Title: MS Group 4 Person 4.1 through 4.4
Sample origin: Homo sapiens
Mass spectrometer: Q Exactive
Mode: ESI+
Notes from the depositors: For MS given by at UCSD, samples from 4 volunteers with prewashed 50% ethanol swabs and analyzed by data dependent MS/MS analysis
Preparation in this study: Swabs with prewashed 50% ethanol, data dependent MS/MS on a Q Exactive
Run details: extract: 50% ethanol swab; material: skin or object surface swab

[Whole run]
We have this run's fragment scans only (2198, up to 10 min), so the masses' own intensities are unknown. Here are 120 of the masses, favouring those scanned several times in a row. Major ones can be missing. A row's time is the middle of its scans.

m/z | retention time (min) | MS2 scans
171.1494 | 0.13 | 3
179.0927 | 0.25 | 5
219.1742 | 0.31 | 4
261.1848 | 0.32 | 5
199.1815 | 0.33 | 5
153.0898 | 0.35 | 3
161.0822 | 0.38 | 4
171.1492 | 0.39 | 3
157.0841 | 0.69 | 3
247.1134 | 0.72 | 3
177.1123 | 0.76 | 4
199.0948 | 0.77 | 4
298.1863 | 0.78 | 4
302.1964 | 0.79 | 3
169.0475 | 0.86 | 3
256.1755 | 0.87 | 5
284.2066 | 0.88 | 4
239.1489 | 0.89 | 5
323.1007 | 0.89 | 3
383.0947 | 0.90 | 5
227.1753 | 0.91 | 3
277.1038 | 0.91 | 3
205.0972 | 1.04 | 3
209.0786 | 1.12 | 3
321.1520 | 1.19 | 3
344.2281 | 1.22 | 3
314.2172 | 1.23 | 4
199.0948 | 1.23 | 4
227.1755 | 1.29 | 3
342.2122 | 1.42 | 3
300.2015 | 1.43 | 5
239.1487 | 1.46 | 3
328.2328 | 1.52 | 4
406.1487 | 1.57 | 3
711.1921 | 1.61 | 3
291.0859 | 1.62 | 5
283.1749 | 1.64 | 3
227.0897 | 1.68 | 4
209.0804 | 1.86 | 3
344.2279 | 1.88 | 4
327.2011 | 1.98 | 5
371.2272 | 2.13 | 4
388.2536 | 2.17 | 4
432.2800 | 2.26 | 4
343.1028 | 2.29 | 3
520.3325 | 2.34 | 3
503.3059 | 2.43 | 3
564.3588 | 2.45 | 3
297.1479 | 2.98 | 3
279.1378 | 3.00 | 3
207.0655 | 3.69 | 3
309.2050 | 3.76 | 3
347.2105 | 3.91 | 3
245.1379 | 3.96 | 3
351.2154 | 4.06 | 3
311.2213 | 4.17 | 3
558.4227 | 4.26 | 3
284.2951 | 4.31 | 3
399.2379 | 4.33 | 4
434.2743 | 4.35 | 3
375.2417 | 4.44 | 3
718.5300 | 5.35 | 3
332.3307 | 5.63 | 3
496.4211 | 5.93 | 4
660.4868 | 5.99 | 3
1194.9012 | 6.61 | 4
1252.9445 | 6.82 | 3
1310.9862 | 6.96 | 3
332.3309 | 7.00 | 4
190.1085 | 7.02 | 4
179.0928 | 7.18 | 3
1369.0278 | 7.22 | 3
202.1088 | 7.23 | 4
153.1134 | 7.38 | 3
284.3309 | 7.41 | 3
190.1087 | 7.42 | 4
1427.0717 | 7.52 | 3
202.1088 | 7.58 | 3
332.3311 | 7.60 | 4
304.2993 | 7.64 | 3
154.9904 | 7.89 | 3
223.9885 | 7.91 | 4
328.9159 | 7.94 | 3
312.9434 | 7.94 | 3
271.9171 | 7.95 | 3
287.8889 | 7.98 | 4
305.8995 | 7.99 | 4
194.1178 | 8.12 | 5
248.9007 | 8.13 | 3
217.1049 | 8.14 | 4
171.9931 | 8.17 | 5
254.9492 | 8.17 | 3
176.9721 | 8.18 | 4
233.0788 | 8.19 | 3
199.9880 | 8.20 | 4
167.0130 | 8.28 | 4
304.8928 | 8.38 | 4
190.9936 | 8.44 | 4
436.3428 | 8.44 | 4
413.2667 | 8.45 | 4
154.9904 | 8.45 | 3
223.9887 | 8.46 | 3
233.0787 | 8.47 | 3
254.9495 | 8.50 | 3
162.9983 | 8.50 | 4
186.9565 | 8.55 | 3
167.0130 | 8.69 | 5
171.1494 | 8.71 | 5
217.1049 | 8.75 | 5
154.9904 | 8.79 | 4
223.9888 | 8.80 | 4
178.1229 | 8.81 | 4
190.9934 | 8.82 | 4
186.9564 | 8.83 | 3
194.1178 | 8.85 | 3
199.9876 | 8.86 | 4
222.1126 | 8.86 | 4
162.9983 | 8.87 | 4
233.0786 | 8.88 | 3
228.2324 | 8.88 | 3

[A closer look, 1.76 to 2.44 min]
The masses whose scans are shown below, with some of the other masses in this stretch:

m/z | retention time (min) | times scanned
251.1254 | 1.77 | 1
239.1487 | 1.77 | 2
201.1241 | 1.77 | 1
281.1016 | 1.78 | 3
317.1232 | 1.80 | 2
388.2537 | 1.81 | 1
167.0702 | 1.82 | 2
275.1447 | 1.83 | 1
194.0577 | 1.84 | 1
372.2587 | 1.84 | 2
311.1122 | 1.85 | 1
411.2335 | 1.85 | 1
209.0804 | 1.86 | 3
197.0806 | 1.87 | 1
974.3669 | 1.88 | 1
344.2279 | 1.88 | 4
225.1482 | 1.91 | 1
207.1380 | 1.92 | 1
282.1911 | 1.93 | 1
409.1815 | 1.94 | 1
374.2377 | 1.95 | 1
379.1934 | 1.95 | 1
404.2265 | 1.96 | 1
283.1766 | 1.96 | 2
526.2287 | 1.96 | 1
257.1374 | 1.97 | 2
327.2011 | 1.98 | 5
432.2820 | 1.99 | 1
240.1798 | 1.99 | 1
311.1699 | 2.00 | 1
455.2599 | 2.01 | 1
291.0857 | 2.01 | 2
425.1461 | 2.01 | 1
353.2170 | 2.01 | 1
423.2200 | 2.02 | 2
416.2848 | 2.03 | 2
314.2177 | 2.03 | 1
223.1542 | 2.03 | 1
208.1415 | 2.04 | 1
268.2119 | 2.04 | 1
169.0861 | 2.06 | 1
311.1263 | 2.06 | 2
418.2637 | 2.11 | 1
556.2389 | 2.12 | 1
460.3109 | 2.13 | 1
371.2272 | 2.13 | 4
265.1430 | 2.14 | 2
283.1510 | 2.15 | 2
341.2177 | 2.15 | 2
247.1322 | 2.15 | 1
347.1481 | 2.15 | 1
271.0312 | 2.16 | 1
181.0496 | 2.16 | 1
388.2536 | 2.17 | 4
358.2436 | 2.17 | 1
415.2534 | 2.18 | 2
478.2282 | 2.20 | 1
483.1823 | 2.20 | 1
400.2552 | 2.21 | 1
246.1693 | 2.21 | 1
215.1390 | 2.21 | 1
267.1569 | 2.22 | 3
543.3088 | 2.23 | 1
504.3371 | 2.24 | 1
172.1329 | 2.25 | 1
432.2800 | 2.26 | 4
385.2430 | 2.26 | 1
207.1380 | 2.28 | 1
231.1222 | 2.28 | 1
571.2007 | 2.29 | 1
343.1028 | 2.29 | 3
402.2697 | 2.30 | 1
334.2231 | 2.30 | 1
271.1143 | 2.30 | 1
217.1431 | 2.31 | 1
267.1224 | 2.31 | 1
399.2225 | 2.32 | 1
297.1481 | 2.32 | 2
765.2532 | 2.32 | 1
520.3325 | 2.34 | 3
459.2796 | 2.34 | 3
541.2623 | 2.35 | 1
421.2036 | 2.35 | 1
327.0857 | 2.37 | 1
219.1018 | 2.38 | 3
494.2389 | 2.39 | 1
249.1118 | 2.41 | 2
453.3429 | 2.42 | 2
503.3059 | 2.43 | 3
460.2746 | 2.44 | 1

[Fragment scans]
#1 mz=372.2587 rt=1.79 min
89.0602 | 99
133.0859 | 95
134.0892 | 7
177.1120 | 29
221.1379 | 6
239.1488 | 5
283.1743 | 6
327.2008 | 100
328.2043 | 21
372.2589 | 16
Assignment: Neutral losses: C2H7N to 327.2008. Likely formula C16H34O8 ([M+NH4]+, ion C16H38NO8+). Confidence 0.87.

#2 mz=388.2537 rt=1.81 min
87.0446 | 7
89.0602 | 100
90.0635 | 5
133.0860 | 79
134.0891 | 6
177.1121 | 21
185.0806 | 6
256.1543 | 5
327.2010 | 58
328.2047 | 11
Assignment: Likely Octaethylene glycol, OCCOCCOCCOCCOCCOCCOCCOCCO (C16H34O9, [M+NH4]+). Confidence 0.87. Likely class: Organooxygen compounds.
Possible structures for C16H34O9 [M+NH4]+ (probability):
- Octaethylene glycol, OCCOCCOCCOCCOCCOCCOCCOCCO, p=0.87
- none of these, p=0.13

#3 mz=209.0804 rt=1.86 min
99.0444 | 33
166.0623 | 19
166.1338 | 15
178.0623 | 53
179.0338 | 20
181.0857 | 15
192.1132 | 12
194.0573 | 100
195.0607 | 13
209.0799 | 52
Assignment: Neutral losses: CO to 181.0857. Likely formula C11H12O4 ([M+H]+, ion C11H13O4+). Confidence 0.81.
Possible structures for C11H12O4 [M+H]+ (probability):
- 4,6,7-trimethoxy-1-benzofuran, COc1cc(OC)c2ccoc2c1OC, p=0.21
- 4,5,7-trimethoxy-2-benzofuran, COc1cc(OC)c2cocc2c1OC, p=0.04
- 4,5,6-trimethoxy-1-benzofuran, COc1cc2occc2c(OC)c1OC, p=0.04
- none of these, p=0.71

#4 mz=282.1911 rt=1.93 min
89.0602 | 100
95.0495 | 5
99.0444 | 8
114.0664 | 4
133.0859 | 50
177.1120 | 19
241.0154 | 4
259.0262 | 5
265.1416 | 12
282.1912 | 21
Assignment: Likely formula C12H24O6 ([M+NH4]+, ion C12H28NO6+). Confidence 0.79.
Possible structures (probability):
- 18-Crown-6, C1COCCOCCOCCOCCOCCO1 as [M+NH4]+, p=0.42
- NCCOCCOCCOCCOCCOCCO as [M+H]+, p=0.11
- none of these, p=0.47

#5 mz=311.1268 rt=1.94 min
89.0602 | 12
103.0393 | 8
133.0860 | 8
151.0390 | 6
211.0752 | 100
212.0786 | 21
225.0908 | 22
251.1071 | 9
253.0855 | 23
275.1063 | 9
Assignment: Tentative composition C19H19O4+. This spectrum alone may not be enough to confirm it. Confidence 0.68.

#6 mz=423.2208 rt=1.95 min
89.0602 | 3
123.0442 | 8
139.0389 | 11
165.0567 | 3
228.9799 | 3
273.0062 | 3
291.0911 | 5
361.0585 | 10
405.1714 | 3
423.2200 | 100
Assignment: Fragments with one fitting formula: 89.0602 C4H9O2+. Formula: undetermined. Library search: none.

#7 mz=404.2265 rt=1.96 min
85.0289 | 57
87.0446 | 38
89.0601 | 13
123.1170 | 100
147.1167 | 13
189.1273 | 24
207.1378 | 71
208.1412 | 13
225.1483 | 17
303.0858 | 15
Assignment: [M+NH4]+ of C19H30O8; a weak lead is CC(=O)C=C(O)C1=C(C)CC(OC2OC(CO)C(O)C(O)C2O)CC1(C)C or something close to it. Confidence 0.51.
Possible structures for C19H30O8 [M+NH4]+ (probability):
- CC(=O)C=C(O)C1=C(C)CC(OC2OC(CO)C(O)C(O)C2O)CC1(C)C, p=0.30
- CC(=O)C=CC12OC1(C)CC(OC1OC(CO)C(O)C(O)C1O)CC2(C)C, p=0.05
- Citroside A, CC(=O)C=C=C1C(C)(C)CC(O)CC1(C)OC1OC(CO)C(O)C(O)C1O, p=0.04
- none of these, p=0.61

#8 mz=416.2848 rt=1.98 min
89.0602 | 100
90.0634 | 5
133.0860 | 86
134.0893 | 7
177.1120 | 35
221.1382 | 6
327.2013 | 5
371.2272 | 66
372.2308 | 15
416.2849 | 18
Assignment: Neutral losses: C2H7N to 371.2272. Likely formula C18H38O9 ([M+NH4]+, ion C18H42NO9+). Confidence 0.84.
Possible structures for C18H38O9 [M+NH4]+ (probability):
- 3,6,9,12,15,18,21,24-octaoxahexacosan-1-ol, CCOCCOCCOCCOCCOCCOCCOCCOCCO, p=0.41
- none of these, p=0.59

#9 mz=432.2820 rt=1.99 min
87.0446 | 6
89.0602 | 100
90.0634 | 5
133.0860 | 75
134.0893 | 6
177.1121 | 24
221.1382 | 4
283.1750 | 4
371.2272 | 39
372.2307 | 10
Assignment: Tentatively Nonaethylene glycol, OCCOCCOCCOCCOCCOCCOCCOCCOCCO (C18H38O10, [M+NH4]+). A better scan would help confirm this. Confidence 0.60.
Possible structures for C18H38O10 [M+NH4]+ (probability):
- Nonaethylene glycol, OCCOCCOCCOCCOCCOCCOCCOCCOCCO, p=0.60
- none of these, p=0.40

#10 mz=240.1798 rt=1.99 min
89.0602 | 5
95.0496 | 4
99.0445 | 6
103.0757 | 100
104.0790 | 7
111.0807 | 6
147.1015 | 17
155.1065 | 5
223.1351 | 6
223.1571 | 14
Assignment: Likely Tetraglyme, COCCOCCOCCOCCOC (C10H22O5, [M+NH4]+). Confidence 0.87. Likely class: Organooxygen compounds.
Possible structures for C10H22O5 [M+NH4]+ (probability):
- Tetraglyme, COCCOCCOCCOCCOC, p=0.87
- none of these, p=0.13

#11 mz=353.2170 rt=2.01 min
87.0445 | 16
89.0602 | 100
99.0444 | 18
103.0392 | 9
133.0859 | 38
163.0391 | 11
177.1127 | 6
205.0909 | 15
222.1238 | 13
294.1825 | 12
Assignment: Tentatively Octaethylene glycol, OCCOCCOCCOCCOCCOCCOCCOCCO (C16H34O9, [M+H-H2O]+). Another ion of the same compound would help confirm this. Confidence 0.53.

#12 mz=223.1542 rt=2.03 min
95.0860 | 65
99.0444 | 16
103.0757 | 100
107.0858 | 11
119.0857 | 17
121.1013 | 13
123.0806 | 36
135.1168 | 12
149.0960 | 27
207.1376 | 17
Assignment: Elutes with scan 10, and the two masses fit one molecule, C10H22O5, as [M+NH4]+ there and [M+H]+ here. Tentatively Tetraglyme, COCCOCCOCCOCCOC (C10H22O5, [M+H]+). Confidence 0.57.
Possible structures for C10H22O5 [M+H]+ (probability):
- Tetraglyme, COCCOCCOCCOCCOC, p=0.57
- none of these, p=0.43

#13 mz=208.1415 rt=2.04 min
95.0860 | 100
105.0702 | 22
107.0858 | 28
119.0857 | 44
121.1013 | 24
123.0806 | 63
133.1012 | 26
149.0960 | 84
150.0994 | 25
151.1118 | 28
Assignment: The ion is C13H19O2+. What was isolated is the M+1 isotope of that ion. Confidence 0.98.

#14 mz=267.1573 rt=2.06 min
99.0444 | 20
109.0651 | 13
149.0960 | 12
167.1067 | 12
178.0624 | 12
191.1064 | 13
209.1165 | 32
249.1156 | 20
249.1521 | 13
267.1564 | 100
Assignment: Fragments with one fitting formula: 99.0444 C5H7O2+. Formula: undetermined. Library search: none.

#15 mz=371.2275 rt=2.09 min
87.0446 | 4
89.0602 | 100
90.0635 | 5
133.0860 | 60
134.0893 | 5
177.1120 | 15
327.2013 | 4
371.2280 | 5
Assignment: Best structure, with high confidence: Octaethylene glycol, OCCOCCOCCOCCOCCOCCOCCOCCO (C16H34O9, [M+H]+). Confidence 0.92.
Possible structures for C16H34O9 [M+H]+ (probability):
- Octaethylene glycol, OCCOCCOCCOCCOCCOCCOCCOCCO, p=0.92
- none of these, p=0.08

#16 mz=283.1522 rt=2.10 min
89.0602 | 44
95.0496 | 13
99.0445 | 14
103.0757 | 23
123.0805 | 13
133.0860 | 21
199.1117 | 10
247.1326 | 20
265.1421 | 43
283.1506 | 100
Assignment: Neutral losses: H2O to 265.1421, 2 H2O to 247.1326. Tentative composition C13H24NaO5+. A better scan would help confirm this. Confidence 0.80.

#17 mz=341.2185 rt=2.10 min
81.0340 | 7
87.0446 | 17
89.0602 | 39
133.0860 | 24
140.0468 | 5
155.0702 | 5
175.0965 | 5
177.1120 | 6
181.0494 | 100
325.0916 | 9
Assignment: Fragments with one fitting formula: 89.0602 C4H9O2+, 87.0446 C4H7O2+, 81.0340 C5H5O+. Formula: undetermined. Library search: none.

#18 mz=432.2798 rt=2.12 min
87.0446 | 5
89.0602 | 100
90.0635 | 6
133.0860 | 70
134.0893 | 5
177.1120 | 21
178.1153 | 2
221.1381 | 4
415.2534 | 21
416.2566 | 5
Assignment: Neutral losses: NH3 to 415.2534. Likely Nonaethylene glycol, OCCOCCOCCOCCOCCOCCOCCOCCOCCO (C18H38O10, [M+NH4]+). Confidence 0.88. Likely class: Organooxygen compounds.
Possible structures for C18H38O10 [M+NH4]+ (probability):
- Nonaethylene glycol, OCCOCCOCCOCCOCCOCCOCCOCCOCCO, p=0.88
- none of these, p=0.12

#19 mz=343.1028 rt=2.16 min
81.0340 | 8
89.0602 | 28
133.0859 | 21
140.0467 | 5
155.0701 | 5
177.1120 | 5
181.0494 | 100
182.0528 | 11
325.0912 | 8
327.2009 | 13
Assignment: Neutral losses: C6H10O5 to 181.0494. [M+H-H2O]+ of C15H20O10; a weak lead is COc1cc(C(=O)OCC2OC(O)C(O)C(O)C2O)cc(OC)c1O or something close to it. Confidence 0.51.
Possible structures for C15H20O10 [M+H-H2O]+ (probability):
- COc1cc(C(=O)OCC2OC(O)C(O)C(O)C2O)cc(OC)c1O, p=0.38
- Benzoic acid + 1O, 2MeO, O-Hex, COc1cc(C(=O)OC2OC(CO)C(O)C(O)C2O)cc(OC)c1O, p=0.09
- none of these, p=0.53

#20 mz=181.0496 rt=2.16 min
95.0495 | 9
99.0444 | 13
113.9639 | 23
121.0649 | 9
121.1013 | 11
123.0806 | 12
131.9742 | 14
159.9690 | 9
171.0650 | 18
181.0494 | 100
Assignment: Neutral losses: C3H2O3 to 95.0495. The ion is C9H9O4+.

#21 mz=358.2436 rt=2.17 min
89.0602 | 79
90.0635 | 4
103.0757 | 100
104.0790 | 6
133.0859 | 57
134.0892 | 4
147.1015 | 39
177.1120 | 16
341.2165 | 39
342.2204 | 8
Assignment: Neutral losses: NH3 to 341.2165. Likely COCCOCCOCCOCCOCCOCCOCCO (C15H32O8, [M+NH4]+). Confidence 0.76.
Possible structures for C15H32O8 [M+NH4]+ (probability):
- COCCOCCOCCOCCOCCOCCOCCO, p=0.76
- none of these, p=0.24

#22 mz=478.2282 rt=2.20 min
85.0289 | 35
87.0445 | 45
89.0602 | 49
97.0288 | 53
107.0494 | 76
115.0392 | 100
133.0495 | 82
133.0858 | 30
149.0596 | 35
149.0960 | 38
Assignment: [M+NH4]+ of C21H32O11; a weak lead is CC(CCc1ccc(O)cc1)OC1OC(COC2OCC(O)(CO)C2O)C(O)C(O)C1O or something close to it. Confidence 0.63. Likely class: Fatty Acyls.

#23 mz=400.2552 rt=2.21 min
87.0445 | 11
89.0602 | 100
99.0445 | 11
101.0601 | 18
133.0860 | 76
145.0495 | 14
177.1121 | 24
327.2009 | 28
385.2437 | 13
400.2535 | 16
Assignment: Likely formula C17H34O9 ([M+NH4]+, ion C17H38NO9+). Confidence 0.82.
Possible structures for C17H34O9 [M+NH4]+ (probability):
- CCOC(=O)CCOCCOCCOCCOCCOCCOCCO, p=0.24
- OCCOCCOCCOCCOCCOCCOCCOCC1CO1, p=0.11
- none of these, p=0.65

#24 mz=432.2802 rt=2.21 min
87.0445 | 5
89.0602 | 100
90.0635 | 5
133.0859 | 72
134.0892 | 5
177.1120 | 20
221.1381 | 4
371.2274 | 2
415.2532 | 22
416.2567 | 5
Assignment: Neutral losses: NH3 to 415.2532. Likely Nonaethylene glycol, OCCOCCOCCOCCOCCOCCOCCOCCOCCO (C18H38O10, [M+NH4]+). Confidence 0.88.
Possible structures for C18H38O10 [M+NH4]+ (probability):
- Nonaethylene glycol, OCCOCCOCCOCCOCCOCCOCCOCCOCCO, p=0.88
- none of these, p=0.12

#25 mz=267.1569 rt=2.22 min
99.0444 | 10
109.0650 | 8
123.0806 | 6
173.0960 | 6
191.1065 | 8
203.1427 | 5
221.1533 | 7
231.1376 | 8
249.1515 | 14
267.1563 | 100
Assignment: Formula: undetermined. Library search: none.

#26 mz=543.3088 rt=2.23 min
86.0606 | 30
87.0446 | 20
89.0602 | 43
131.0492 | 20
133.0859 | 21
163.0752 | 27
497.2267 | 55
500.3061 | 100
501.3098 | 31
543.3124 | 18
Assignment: Neutral losses: HNCO to 500.3061. Fragments with one fitting formula: 89.0602 C4H9O2+, 87.0446 C4H7O2+, 86.0606 C4H8NO+. Formula: undetermined. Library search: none.

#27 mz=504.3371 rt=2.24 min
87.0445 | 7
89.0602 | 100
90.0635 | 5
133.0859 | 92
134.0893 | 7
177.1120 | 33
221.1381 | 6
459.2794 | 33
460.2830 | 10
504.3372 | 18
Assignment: Neutral losses: C2H7N to 459.2794. Tentatively CCOCCOCCOCCOCCOCCOCCOCCOCCOCCOCCO (C22H46O11, [M+NH4]+). Confidence 0.64. Likely class: Organooxygen compounds.
Possible structures for C22H46O11 [M+NH4]+ (probability):
- CCOCCOCCOCCOCCOCCOCCOCCOCCOCCOCCO, p=0.64
- OCCOCCOCCOCCOCCCCOCCOCCOCCOCCOCCO, p=0.03
- none of these, p=0.33

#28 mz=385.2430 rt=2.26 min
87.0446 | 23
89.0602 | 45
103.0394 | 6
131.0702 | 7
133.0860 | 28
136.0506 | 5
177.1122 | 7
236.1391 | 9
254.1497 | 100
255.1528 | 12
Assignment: The ion is C17H37O9+. A better scan would help confirm this.

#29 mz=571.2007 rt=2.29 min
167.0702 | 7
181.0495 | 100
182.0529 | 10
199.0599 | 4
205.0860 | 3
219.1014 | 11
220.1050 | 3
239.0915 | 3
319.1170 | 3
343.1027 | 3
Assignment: Likely formula C26H34O14 ([M+H]+, ion C26H35O14+). Confidence 0.88.

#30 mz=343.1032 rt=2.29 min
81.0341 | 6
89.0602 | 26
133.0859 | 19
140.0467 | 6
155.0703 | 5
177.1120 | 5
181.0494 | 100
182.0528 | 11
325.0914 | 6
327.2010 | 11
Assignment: Neutral losses: C6H10O5 to 181.0494. [M+H-H2O]+ of C15H20O10; a weak lead is COc1cc(C(=O)OCC2OC(O)C(O)C(O)C2O)cc(OC)c1O or something close to it. Confidence 0.51.
Possible structures for C15H20O10 [M+H-H2O]+ (probability):
- COc1cc(C(=O)OCC2OC(O)C(O)C(O)C2O)cc(OC)c1O, p=0.38
- Benzoic acid + 1O, 2MeO, O-Hex, COc1cc(C(=O)OC2OC(CO)C(O)C(O)C2O)cc(OC)c1O, p=0.09
- none of these, p=0.53

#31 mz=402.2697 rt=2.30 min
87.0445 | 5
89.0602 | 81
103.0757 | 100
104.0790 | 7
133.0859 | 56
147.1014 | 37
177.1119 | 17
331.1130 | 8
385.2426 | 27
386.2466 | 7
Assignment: Neutral losses: NH3 to 385.2426. Likely COCCOCCOCCOCCOCCOCCOCCOCCO (C17H36O9, [M+NH4]+). Confidence 0.77. Likely class: Organooxygen compounds.
Possible structures for C17H36O9 [M+NH4]+ (probability):
- COCCOCCOCCOCCOCCOCCOCCOCCO, p=0.77
- none of these, p=0.23

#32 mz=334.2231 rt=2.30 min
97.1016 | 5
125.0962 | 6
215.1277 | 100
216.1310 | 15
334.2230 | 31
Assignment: Tentative composition C16H32NO6+. A better scan would help confirm this. Confidence 0.85.

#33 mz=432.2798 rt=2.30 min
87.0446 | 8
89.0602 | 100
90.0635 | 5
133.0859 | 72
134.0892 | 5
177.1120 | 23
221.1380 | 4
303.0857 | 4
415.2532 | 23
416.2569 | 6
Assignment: Neutral losses: NH3 to 415.2532. Likely Nonaethylene glycol, OCCOCCOCCOCCOCCOCCOCCOCCOCCO (C18H38O10, [M+NH4]+). Confidence 0.87.
Possible structures for C18H38O10 [M+NH4]+ (probability):
- Nonaethylene glycol, OCCOCCOCCOCCOCCOCCOCCOCCOCCO, p=0.87
- none of these, p=0.13

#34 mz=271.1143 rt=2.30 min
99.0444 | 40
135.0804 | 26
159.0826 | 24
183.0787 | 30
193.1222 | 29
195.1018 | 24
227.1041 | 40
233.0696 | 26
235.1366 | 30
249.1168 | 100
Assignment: Fragments with one fitting formula: 99.0444 C5H7O2+. Formula: undetermined. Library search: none.

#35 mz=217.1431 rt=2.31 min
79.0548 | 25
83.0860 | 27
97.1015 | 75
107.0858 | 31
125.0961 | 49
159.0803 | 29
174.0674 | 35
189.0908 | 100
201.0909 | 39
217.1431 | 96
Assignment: Likely formula C11H20O4 ([M+H]+, ion C11H21O4+). Confidence 0.81.

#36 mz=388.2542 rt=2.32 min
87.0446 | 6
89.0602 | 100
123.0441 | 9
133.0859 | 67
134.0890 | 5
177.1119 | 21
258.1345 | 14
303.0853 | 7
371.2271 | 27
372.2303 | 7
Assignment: This mass peaks at the same time as that of scan 15, and together they fit one molecule, C16H34O9, as [M+H]+ there and [M+NH4]+ here. Neutral losses: NH3 to 371.2271. Likely Octaethylene glycol, OCCOCCOCCOCCOCCOCCOCCOCCO (C16H34O9, [M+NH4]+). Confidence 0.87. Likely class: Organooxygen compounds.
Possible structures for C16H34O9 [M+NH4]+ (probability):
- Octaethylene glycol, OCCOCCOCCOCCOCCOCCOCCOCCO, p=0.87
- none of these, p=0.13

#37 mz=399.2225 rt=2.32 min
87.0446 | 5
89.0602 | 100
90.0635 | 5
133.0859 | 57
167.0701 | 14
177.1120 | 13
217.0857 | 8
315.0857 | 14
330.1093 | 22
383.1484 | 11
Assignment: Likely formula C17H34O10 ([M+H]+, ion C17H35O10+). A better scan would help confirm this. Confidence 0.89.
Possible structures for C17H34O10 [M+H]+ (probability):
- O=COCCOCCOCCOCCOCCOCCOCCOCCO (in silico), p=0.15
- O=C(O)CCOCCOCCOCCOCCOCCOCCOCCO, p=0.07
- none of these, p=0.78

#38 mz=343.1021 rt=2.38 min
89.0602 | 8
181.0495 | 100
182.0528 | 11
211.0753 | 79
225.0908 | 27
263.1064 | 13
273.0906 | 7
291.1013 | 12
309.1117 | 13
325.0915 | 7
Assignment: Neutral losses: C6H10O5 to 181.0495. [M+H-H2O]+ of C15H20O10; a weak lead is COc1cc(C(=O)OCC2OC(O)C(O)C(O)C2O)cc(OC)c1O or something close to it. Confidence 0.51.
Possible structures for C15H20O10 [M+H-H2O]+ (probability):
- COc1cc(C(=O)OCC2OC(O)C(O)C(O)C2O)cc(OC)c1O, p=0.38
- Benzoic acid + 1O, 2MeO, O-Hex, COc1cc(C(=O)OC2OC(CO)C(O)C(O)C2O)cc(OC)c1O, p=0.06
- none of these, p=0.56

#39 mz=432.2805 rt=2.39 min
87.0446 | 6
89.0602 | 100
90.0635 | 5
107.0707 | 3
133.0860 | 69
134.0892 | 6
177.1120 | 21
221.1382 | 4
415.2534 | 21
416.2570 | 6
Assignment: Neutral losses: NH3 to 415.2534. Likely Nonaethylene glycol, OCCOCCOCCOCCOCCOCCOCCOCCOCCO (C18H38O10, [M+NH4]+). Confidence 0.88.
Possible structures for C18H38O10 [M+NH4]+ (probability):
- Nonaethylene glycol, OCCOCCOCCOCCOCCOCCOCCOCCOCCO, p=0.88
- none of these, p=0.12

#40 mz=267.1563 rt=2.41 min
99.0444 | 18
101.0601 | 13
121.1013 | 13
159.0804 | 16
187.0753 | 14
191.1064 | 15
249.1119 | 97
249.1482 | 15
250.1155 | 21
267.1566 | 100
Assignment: Tentative composition C13H24NaO4+. This spectrum alone may not be enough to confirm it.

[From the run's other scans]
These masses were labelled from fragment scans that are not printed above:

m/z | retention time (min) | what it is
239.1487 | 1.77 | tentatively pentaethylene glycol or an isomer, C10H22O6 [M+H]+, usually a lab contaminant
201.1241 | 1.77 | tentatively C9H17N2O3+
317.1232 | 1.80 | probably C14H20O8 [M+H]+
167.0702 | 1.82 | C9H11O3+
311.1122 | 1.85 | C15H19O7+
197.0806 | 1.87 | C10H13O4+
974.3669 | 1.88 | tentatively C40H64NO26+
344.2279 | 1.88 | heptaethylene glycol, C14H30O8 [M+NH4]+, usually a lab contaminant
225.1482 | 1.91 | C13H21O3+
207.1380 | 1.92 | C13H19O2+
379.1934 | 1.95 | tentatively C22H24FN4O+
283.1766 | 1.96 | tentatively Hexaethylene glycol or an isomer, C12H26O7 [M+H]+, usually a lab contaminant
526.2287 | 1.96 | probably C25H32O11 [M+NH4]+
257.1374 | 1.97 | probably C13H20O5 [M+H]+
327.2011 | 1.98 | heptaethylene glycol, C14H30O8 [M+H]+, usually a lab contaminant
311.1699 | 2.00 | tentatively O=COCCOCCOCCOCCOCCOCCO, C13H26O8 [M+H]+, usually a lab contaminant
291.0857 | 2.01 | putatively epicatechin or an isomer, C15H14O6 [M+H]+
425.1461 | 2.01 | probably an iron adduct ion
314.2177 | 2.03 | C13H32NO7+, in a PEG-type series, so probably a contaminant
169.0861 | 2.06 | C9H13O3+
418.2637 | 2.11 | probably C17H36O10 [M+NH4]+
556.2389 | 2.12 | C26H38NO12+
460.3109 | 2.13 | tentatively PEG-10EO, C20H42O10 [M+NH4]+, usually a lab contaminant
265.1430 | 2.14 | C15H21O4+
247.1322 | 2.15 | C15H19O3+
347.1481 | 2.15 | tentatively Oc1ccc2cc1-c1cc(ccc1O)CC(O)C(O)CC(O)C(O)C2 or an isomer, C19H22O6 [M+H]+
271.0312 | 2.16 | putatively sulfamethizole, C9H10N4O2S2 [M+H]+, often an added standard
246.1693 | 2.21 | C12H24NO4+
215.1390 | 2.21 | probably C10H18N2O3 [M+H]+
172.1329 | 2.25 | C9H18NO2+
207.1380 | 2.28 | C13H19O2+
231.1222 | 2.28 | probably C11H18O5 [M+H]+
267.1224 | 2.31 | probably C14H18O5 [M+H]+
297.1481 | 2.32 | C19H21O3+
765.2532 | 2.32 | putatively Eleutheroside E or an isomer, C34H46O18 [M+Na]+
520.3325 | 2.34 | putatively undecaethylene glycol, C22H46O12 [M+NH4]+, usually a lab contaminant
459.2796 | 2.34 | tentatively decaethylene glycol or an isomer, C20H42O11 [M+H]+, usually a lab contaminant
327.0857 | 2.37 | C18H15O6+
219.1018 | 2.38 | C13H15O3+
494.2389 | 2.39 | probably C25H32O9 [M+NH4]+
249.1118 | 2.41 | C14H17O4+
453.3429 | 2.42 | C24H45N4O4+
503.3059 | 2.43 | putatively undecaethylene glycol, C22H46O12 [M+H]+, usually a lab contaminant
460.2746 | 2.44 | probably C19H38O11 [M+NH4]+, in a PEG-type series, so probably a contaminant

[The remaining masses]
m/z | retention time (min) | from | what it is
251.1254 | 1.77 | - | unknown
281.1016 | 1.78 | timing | probably [M+H-2H2O]+ of the molecule that gives 317.1232 (C14H20O8)
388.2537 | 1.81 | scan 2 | likely Octaethylene glycol, C16H34O9 [M+NH4]+, usually a lab contaminant
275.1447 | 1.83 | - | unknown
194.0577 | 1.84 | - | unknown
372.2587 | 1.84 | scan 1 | probably C16H34O8 [M+NH4]+, in a PEG-type series, so probably a contaminant
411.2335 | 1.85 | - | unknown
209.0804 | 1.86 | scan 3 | probably C11H12O4 [M+H]+
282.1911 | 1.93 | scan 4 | probably C12H24O6 [M+NH4]+
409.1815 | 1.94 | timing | probably [M+Na]+ of the molecule that gives 404.2265 (C19H30O8)
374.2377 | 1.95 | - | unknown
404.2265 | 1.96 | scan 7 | tentatively CC(=O)C=C(O)C1=C(C)CC(OC2OC(CO)C(O)C(O)C2O)CC1(C)C or an isomer, C19H30O8 [M+NH4]+
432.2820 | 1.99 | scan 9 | tentatively Nonaethylene glycol, C18H38O10 [M+NH4]+, usually a lab contaminant
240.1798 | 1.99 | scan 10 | likely Tetraglyme, C10H22O5 [M+NH4]+, usually a lab contaminant
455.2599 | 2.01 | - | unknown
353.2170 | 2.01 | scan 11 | tentatively Octaethylene glycol, C16H34O9 [M+H-H2O]+, usually a lab contaminant
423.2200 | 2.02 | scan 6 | unknown
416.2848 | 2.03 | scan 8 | probably C18H38O9 [M+NH4]+, in a PEG-type series, so probably a contaminant
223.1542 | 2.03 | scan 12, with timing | probably [M+H]+ of the molecule that gives 240.1798 (likely Tetraglyme), usually a lab contaminant
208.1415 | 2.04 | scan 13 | perhaps an isotope peak of C13H19O2+
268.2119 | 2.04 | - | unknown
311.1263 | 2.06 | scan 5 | tentatively C19H19O4+
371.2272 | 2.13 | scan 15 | Octaethylene glycol, C16H34O9 [M+H]+, usually a lab contaminant
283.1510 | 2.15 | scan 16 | tentatively C13H24NaO5+
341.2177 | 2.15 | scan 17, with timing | probably [M+H]+ of the molecule that gives 358.2436 (likely COCCOCCOCCOCCOCCOCCOCCO), usually a lab contaminant
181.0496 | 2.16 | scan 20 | probably C9H9O4+
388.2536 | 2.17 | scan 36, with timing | probably [M+NH4]+ of the molecule that gives 371.2272 (Octaethylene glycol), usually a lab contaminant
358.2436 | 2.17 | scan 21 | likely COCCOCCOCCOCCOCCOCCOCCO, C15H32O8 [M+NH4]+, usually a lab contaminant
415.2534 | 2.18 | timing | probably [M+H]+ of the molecule that gives 432.2800 (likely Nonaethylene glycol), usually a lab contaminant
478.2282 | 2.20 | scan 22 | tentatively CC(CCc1ccc(O)cc1)OC1OC(COC2OCC(O)(CO)C2O)C(O)C(O)C1O or an isomer, C21H32O11 [M+NH4]+
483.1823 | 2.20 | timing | probably [M+Na]+ of the molecule that gives 478.2282 (C21H32O11)
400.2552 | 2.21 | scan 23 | probably C17H34O9 [M+NH4]+
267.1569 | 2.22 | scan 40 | tentatively C13H24NaO4+
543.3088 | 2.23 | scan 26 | unknown
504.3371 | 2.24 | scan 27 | tentatively CCOCCOCCOCCOCCOCCOCCOCCOCCOCCOCCO, C22H46O11 [M+NH4]+, usually a lab contaminant
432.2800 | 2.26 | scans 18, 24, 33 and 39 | likely Nonaethylene glycol, C18H38O10 [M+NH4]+, usually a lab contaminant
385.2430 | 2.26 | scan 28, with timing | probably [M+H]+ of the molecule that gives 402.2697 (likely COCCOCCOCCOCCOCCOCCOCCOCCO), usually a lab contaminant
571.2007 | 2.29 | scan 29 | probably C26H34O14 [M+H]+
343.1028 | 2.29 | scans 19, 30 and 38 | tentatively COc1cc(C(=O)OCC2OC(O)C(O)C(O)C2O)cc(OC)c1O or an isomer, C15H20O10 [M+H-H2O]+
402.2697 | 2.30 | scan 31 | likely COCCOCCOCCOCCOCCOCCOCCOCCO, C17H36O9 [M+NH4]+, usually a lab contaminant
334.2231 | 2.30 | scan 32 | tentatively C16H32NO6+
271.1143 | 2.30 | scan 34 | unknown
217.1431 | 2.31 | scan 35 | probably C11H20O4 [M+H]+
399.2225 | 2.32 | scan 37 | probably C17H34O10 [M+H]+, in a PEG-type series, so probably a contaminant
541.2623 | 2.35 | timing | probably [M+K]+ of the molecule that gives 503.3059 (putatively undecaethylene glycol), usually a lab contaminant
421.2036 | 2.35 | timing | probably [M+Na]+ of the molecule that gives 399.2225 (C17H34O10), in a PEG-type series, so probably a contaminant

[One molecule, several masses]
- At 1.80 min, 2 masses probably come from one molecule, C14H20O8: 317.1232 [M+H]+ and 281.1016 [M+H-2H2O]+.
- At 1.96 min, 2 masses probably come from one molecule, tentatively CC(=O)C=C(O)C1=C(C)CC(OC2OC(CO)C(O)C(O)C2O)CC1(C)C or an isomer (C19H30O8): 404.2265 [M+NH4]+ and 409.1815 [M+Na]+.
- At 1.99 min, 2 masses probably come from one molecule, likely Tetraglyme (C10H22O5), usually a lab contaminant: 240.1798 [M+NH4]+ and 223.1542 [M+H]+.
- At 2.13 min, 2 masses probably come from one molecule, Octaethylene glycol (C16H34O9), usually a lab contaminant: 371.2272 [M+H]+ and 388.2536 [M+NH4]+.
- At 2.17 min, 2 masses probably come from one molecule, likely COCCOCCOCCOCCOCCOCCOCCO (C15H32O8), usually a lab contaminant: 358.2436 [M+NH4]+ and 341.2177 [M+H]+.
- At 2.20 min, 2 masses probably come from one molecule, tentatively CC(CCc1ccc(O)cc1)OC1OC(COC2OCC(O)(CO)C2O)C(O)C(O)C1O or an isomer (C21H32O11): 478.2282 [M+NH4]+ and 483.1823 [M+Na]+.
- At 2.26 min, 2 masses probably come from one molecule, likely Nonaethylene glycol (C18H38O10), usually a lab contaminant: 432.2800 [M+NH4]+ and 415.2534 [M+H]+.
- At 2.30 min, 2 masses probably come from one molecule, likely COCCOCCOCCOCCOCCOCCOCCOCCO (C17H36O9), usually a lab contaminant: 402.2697 [M+NH4]+ and 385.2430 [M+H]+.
- At 2.32 min, 2 masses probably come from one molecule, C17H34O10, in a PEG-type series, so probably a contaminant: 399.2225 [M+H]+ and 421.2036 [M+Na]+.
- At 2.43 min, 2 masses probably come from one molecule, putatively undecaethylene glycol (C22H46O12), usually a lab contaminant: 503.3059 [M+H]+ and 541.2623 [M+K]+.